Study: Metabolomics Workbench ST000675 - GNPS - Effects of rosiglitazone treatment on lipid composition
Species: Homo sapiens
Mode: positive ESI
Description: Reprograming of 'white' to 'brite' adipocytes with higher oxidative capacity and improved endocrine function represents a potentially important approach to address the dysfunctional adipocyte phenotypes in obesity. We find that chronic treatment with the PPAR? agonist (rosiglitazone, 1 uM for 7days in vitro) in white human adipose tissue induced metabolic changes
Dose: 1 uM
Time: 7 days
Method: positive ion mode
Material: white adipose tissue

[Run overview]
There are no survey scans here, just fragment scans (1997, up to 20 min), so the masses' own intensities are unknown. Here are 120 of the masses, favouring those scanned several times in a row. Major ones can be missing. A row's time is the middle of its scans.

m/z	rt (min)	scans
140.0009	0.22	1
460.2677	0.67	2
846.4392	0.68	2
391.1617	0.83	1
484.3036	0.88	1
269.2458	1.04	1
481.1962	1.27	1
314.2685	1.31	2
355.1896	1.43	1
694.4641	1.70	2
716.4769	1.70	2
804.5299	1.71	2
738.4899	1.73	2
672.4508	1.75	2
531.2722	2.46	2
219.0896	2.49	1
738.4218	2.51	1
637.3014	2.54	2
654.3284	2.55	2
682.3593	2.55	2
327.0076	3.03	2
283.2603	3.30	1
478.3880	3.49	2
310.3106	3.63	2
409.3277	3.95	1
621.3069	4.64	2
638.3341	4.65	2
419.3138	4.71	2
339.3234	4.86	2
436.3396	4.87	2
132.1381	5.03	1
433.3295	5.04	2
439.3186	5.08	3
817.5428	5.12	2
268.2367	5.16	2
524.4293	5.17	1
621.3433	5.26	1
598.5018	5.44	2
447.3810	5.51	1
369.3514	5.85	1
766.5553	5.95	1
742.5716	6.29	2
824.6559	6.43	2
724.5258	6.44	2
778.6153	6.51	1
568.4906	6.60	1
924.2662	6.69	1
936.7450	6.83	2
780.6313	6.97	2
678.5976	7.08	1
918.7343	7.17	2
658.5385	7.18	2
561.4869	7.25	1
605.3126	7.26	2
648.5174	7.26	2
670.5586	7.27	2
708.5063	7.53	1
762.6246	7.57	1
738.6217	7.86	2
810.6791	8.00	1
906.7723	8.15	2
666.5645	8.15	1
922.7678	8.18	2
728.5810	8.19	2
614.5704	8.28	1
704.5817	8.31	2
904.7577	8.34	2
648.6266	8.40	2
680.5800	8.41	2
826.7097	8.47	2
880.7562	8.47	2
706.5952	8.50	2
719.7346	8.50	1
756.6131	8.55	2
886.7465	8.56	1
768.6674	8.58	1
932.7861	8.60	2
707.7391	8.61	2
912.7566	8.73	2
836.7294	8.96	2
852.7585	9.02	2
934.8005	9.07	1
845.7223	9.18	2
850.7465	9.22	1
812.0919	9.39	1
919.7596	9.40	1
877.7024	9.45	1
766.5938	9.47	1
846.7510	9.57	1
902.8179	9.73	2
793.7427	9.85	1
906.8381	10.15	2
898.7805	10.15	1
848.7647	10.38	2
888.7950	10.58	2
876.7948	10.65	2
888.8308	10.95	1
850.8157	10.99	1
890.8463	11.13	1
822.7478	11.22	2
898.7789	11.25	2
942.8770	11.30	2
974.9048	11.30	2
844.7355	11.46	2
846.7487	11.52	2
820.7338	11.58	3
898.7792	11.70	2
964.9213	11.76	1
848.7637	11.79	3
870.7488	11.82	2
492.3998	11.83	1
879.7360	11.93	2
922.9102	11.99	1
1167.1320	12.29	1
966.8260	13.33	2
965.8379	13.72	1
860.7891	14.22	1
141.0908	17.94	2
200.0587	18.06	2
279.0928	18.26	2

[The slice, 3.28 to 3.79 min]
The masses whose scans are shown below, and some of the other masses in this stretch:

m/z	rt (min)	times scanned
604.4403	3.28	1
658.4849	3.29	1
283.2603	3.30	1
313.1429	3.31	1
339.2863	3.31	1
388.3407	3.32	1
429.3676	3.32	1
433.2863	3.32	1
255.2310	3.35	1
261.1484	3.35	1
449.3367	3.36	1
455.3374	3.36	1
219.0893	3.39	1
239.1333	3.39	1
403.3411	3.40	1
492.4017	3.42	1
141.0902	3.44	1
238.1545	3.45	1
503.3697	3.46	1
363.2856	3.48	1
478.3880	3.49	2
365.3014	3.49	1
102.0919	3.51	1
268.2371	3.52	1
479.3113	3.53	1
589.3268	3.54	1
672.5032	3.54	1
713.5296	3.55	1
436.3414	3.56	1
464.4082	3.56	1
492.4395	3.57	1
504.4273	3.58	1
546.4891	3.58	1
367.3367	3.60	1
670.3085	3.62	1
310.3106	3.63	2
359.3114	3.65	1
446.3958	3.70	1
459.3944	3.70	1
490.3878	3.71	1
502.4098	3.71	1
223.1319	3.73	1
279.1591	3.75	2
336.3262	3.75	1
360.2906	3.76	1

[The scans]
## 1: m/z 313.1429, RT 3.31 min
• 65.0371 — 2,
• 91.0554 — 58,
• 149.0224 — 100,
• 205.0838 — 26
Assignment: [M+H]+ of C19H20O4; probably Benzyl butyl phthalate, CCCCOC(=O)c1ccccc1C(=O)OCc1ccccc1 or a near isomer. Class: Benzene and substituted derivatives.
Candidates for C19H20O4 [M+H]+, with the chance of each:
  0.45 Benzyl butyl phthalate, CCCCOC(=O)c1ccccc1C(=O)OCc1ccccc1
  0.55 something else
Assigned peaks:
  149.0224 C8H5O3+
  91.0554 C7H7+

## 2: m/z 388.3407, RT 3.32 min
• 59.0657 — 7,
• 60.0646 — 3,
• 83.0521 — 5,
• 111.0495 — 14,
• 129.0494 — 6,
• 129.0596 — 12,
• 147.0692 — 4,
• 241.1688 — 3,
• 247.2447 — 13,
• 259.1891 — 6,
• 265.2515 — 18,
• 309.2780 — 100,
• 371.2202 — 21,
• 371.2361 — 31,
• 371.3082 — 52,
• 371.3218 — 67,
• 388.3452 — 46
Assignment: Tentative composition C22H46NO4+.

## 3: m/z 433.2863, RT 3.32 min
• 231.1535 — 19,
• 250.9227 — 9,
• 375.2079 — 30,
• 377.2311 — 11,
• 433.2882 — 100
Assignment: Tentative composition C28H37N2O2+. A better scan would help confirm this.

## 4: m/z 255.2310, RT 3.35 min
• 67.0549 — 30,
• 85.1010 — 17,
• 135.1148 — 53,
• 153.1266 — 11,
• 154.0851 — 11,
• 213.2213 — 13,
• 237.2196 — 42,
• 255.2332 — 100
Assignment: Tentative composition C16H31O2+.
Assigned peaks:
  255.2332 C16H31O2+ precursor
  237.2196 C16H29O+
  213.2213 C14H29O+
  153.1266 C10H17O+
  85.1010 C6H13+
  67.0549 C5H7+

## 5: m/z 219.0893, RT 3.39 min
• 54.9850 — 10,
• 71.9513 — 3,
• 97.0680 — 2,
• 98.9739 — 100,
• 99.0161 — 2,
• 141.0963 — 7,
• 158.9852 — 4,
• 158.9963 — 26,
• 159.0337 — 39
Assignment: Reads as metal adduct ion.

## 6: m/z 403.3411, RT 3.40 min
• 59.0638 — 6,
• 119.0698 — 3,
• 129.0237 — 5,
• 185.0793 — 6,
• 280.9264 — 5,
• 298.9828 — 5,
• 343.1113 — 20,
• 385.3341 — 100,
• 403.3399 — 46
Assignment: C23H47O5+; most likely C23H46O5 as [M+H]+. No structure assigned. Class: Fatty Acyls. A better scan would help confirm this.
Candidates for C23H46O5 [M+H]+, with the chance of each:
  0.13 [3-hydroxy-2,2-bis(hydroxymethyl)propyl] octadecanoate, CCCCCCCCCCCCCCCCCC(=O)OCC(CO)(CO)CO
  0.03 CC(CCC(C(=O)OCC(CO)(CO)CO)C(C)CC(C)(C)C)CC(C)(C)C
  0.84 something else
Assigned peaks:
  403.3399 C23H47O5+ precursor
  385.3341 C23H45O4+

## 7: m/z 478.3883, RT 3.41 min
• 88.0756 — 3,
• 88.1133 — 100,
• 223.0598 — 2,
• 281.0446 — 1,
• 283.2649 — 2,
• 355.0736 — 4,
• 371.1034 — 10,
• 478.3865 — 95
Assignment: Tentative composition C29H52NO4+.
Assigned peaks:
  478.3865 C29H52NO4+ precursor
  88.1133 C5H14N+

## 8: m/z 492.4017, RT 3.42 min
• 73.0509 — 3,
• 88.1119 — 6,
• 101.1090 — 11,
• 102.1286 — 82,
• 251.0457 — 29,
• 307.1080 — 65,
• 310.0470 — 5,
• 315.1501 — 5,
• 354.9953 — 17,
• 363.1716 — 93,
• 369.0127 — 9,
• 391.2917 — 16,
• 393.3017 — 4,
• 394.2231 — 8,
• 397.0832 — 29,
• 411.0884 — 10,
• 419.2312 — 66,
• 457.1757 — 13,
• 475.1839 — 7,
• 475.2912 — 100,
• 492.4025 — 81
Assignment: By mass alone: 102.1286 C6H16N+, 88.1119 C5H14N+. No confident formula. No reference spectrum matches.

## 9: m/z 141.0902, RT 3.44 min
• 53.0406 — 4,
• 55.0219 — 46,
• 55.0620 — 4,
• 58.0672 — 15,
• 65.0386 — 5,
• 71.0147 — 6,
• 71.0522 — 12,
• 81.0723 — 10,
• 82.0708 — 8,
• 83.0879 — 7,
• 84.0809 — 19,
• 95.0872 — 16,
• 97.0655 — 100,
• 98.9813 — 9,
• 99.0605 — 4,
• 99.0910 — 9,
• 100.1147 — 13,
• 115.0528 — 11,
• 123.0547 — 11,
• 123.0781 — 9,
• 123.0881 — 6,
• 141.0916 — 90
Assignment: By mass alone: 99.0910 C5H11N2+, 84.0809 C5H10N+. No confident formula. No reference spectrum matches.

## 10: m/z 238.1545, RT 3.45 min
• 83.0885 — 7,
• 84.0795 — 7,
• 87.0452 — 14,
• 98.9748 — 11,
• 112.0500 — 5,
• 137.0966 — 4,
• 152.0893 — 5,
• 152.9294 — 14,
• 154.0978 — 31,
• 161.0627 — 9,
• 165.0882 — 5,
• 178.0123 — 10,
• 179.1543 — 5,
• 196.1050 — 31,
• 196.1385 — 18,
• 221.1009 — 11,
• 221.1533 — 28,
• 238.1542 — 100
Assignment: By mass alone: 87.0452 C4H7O2+, 84.0795 C5H10N+. No confident formula. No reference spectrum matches.

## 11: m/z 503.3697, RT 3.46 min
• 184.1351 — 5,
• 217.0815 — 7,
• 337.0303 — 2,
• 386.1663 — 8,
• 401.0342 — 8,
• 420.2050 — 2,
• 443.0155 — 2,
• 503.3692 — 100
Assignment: The ion is C29H52NaO5+. Another ion of the same compound would help confirm this.

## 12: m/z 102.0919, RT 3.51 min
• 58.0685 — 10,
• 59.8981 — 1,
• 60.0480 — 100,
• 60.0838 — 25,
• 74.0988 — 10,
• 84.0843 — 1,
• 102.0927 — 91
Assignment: Tentative composition C5H12NO+.

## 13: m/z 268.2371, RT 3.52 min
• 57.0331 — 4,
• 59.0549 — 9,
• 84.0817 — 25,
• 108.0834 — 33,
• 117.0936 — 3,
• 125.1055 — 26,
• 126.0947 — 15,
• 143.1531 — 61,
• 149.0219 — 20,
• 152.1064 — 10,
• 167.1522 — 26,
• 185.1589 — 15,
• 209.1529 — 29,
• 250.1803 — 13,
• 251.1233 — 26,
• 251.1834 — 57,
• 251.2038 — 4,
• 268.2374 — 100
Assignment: By mass alone: 143.1531 C8H19N2+, 84.0817 C5H10N+, 57.0331 C3H5O+. No confident formula. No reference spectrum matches.

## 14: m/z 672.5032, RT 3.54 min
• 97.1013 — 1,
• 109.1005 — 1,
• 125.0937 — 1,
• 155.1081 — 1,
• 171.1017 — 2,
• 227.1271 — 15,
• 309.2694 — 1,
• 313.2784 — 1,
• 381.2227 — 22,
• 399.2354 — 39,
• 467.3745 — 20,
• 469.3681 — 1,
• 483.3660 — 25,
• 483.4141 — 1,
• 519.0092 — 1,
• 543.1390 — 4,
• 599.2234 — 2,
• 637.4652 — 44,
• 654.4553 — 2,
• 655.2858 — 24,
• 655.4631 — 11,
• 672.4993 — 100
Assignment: Tentative composition C37H70NO9+.
Assigned peaks:
  672.4993 C37H70NO9+ precursor
  637.4652 C37H65O8+
  483.3660 C28H51O6+
  467.3745 C28H51O5+
  399.2354 C21H35O7+
  227.1271 C12H19O4+
  171.1017 C9H15O3+

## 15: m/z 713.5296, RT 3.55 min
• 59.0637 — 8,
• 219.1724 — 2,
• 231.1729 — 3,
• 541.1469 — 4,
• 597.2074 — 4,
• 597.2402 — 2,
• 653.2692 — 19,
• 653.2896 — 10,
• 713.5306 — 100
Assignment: Tentative composition C39H73N2O9+. Another ion of the same compound would help confirm this.

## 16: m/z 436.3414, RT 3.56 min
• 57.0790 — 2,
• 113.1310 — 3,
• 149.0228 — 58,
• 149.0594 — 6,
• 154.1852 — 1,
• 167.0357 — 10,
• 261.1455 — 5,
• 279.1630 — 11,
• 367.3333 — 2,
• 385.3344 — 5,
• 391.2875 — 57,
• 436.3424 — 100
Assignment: C26H46NO4+; most likely C26H42O4 as [M+NH4]+. No structure assigned. Class: Benzene and substituted derivatives.
Assigned peaks:
  436.3424 C26H46NO4+ precursor
  391.2875 C24H39O4+
  149.0594 C9H9O2+
  149.0228 C8H5O3+

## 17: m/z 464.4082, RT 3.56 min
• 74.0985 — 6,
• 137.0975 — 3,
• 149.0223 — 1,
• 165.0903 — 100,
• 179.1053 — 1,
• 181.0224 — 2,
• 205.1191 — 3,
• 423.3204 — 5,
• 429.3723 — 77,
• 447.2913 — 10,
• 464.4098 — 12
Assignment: C29H54NO3+; most likely C29H50O3 as [M+NH4]+. No structure assigned.
Candidates for C29H50O3 [M+NH4]+, with the chance of each:
  0.25 Cc1c(C)c2c(c(C)c1O)CCC(C)(CCCC(C)CCCC(C)CCCC(C)(C)O)O2
  0.09 13-hydroxy-alpha-tocopherol, Cc1c(C)c2c(c(C)c1O)CCC(C)(CCCC(C)CCCC(C)CCCC(C)CO)O2
  0.08 Tocopherylquinone, CC1=C(C)C(=O)C(CCC(C)(O)CCCC(C)CCCC(C)CCCC(C)C)=C(C)C1=O
  0.05 Cc1c(C)c2c(c(C)c1O)CCC(C)(CCCC(C)CCCC(C)CCC(O)C(C)C)O2
  0.04 Cc1c(C)c(O)c(C=CC(C)CCCC(C)CCCC(C)CCCC(C)(C)O)c(C)c1O
  0.49 something else
Assigned peaks:
  464.4098 C29H54NO3+ precursor
  429.3723 C29H49O2+
  165.0903 C10H13O2+

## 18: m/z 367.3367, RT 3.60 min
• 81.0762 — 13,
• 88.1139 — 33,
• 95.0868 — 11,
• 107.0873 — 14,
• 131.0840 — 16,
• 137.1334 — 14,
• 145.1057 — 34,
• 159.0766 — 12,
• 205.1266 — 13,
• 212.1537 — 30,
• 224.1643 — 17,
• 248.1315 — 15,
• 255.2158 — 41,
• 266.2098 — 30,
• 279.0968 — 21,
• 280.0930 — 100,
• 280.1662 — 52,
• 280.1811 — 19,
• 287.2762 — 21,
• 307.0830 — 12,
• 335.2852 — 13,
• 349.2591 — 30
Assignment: By mass alone: 137.1334 C10H17+, 95.0868 C7H11+. No confident formula. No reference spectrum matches.

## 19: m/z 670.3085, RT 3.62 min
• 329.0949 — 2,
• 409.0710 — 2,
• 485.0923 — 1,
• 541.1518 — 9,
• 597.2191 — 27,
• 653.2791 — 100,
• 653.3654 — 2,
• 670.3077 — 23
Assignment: Ranked ion formulas (unconfirmed): C32H48NO14+, score 0.15. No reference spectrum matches.

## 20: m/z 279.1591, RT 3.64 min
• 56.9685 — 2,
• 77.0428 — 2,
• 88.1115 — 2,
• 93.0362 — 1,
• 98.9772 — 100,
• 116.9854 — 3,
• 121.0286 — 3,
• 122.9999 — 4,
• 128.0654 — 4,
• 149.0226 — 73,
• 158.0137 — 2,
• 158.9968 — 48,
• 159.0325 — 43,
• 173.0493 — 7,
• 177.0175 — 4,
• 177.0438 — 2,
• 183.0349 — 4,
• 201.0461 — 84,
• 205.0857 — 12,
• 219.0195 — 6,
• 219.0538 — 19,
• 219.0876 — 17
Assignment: Likely calcium adduct ion: CaC10H27N2O4+.

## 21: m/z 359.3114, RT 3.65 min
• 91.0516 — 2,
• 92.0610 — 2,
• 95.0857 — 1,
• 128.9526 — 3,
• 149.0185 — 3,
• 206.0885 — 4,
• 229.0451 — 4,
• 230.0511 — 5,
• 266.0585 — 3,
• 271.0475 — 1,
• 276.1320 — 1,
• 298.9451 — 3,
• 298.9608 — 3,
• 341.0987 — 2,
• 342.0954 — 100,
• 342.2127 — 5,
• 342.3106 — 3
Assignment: Tentative composition C21H43O4+. A better scan would help confirm this. Some main peaks are unassigned, so the spectrum may be mixed.

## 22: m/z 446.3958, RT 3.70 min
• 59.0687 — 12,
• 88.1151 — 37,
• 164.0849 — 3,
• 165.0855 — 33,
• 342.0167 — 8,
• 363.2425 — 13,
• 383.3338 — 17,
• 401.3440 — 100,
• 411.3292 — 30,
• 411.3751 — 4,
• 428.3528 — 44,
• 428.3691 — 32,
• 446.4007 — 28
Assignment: Tentative composition C29H52NO2+. A better scan would help confirm this.

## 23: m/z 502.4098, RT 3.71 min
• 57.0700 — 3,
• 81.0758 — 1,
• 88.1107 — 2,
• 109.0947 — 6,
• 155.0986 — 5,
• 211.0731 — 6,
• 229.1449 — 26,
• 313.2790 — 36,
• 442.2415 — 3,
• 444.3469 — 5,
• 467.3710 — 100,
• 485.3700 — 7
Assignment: Tentative composition C28H56NO6+.
Assigned peaks:
  467.3710 C28H51O5+
  229.1449 C12H21O4+

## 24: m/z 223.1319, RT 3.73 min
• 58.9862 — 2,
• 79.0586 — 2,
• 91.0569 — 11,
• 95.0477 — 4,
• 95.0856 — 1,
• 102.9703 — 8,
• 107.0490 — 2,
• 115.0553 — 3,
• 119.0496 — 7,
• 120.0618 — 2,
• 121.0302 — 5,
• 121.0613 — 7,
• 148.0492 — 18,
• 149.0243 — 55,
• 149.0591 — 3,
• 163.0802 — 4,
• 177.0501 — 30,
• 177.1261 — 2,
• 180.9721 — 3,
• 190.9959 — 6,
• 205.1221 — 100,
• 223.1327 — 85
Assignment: C13H19O3+; most likely C13H18O3 as [M+H]+. No structure assigned.

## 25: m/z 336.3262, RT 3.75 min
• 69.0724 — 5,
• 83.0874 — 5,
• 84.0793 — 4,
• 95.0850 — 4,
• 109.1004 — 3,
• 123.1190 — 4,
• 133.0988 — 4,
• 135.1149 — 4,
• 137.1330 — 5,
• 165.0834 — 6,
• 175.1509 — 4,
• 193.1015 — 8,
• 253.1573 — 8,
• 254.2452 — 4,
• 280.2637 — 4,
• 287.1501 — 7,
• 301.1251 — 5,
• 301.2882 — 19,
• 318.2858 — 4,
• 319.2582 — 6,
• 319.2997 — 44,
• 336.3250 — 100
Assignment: The ion is C22H42NO+. A better scan would help confirm this.
Assigned peaks:
  336.3250 C22H42NO+ precursor
  319.2997 C22H39O+
  301.2882 C22H37+
  280.2637 C18H34NO+
  137.1330 C10H17+
  109.1004 C8H13+
  95.0850 C7H11+
  84.0793 C5H10N+

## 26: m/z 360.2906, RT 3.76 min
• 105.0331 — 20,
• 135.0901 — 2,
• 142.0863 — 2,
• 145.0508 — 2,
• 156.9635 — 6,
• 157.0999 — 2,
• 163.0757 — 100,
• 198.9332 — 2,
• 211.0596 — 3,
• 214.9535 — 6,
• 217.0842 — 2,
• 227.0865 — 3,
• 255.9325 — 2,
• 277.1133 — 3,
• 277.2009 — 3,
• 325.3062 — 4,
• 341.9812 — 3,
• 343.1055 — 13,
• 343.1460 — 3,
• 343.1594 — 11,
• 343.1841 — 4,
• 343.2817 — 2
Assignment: Ranked ion formulas (unconfirmed): C23H38NO2+, score 0.27. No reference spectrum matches.

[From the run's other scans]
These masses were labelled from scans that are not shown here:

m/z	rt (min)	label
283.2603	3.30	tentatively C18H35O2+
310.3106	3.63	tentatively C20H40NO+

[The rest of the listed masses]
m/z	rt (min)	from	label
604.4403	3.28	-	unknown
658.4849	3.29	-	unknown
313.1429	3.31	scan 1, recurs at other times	likely Benzyl butyl phthalate or an isomer, C19H20O4 [M+H]+, usually a lab contaminant (perhaps background, or a peak's tail)
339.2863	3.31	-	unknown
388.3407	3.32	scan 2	tentatively C22H46NO4+
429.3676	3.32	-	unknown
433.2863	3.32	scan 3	tentatively C28H37N2O2+
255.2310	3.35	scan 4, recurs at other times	tentatively C16H31O2+ (perhaps background, or a peak's tail)
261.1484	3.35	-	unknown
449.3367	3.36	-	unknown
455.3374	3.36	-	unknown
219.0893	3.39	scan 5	probably a metal adduct ion
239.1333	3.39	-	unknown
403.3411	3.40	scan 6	probably C23H46O5 [M+H]+
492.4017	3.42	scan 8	unknown
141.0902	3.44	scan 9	unknown
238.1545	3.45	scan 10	unknown
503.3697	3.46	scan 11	probably C29H52NaO5+
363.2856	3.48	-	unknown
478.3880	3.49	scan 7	tentatively C29H52NO4+
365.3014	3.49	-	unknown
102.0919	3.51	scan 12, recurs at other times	tentatively C5H12NO+ (perhaps background, or a peak's tail)
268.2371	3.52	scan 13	unknown
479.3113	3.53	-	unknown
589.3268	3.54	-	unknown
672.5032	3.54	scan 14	tentatively C37H70NO9+
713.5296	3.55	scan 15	tentatively C39H73N2O9+
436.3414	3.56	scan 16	probably C26H42O4 [M+NH4]+
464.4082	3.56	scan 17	probably C29H50O3 [M+NH4]+
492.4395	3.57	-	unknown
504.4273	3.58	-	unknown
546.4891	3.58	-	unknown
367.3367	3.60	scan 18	unknown
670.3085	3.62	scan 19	unknown
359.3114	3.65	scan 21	tentatively C21H43O4+ (the spectrum may be mixed)
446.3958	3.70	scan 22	tentatively C29H52NO2+
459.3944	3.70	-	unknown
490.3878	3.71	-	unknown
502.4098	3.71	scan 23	tentatively C28H56NO6+
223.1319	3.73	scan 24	probably C13H18O3 [M+H]+
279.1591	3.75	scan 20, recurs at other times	probably a calcium adduct ion (perhaps background, or a peak's tail)
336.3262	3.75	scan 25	probably C22H42NO+
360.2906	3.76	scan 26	unknown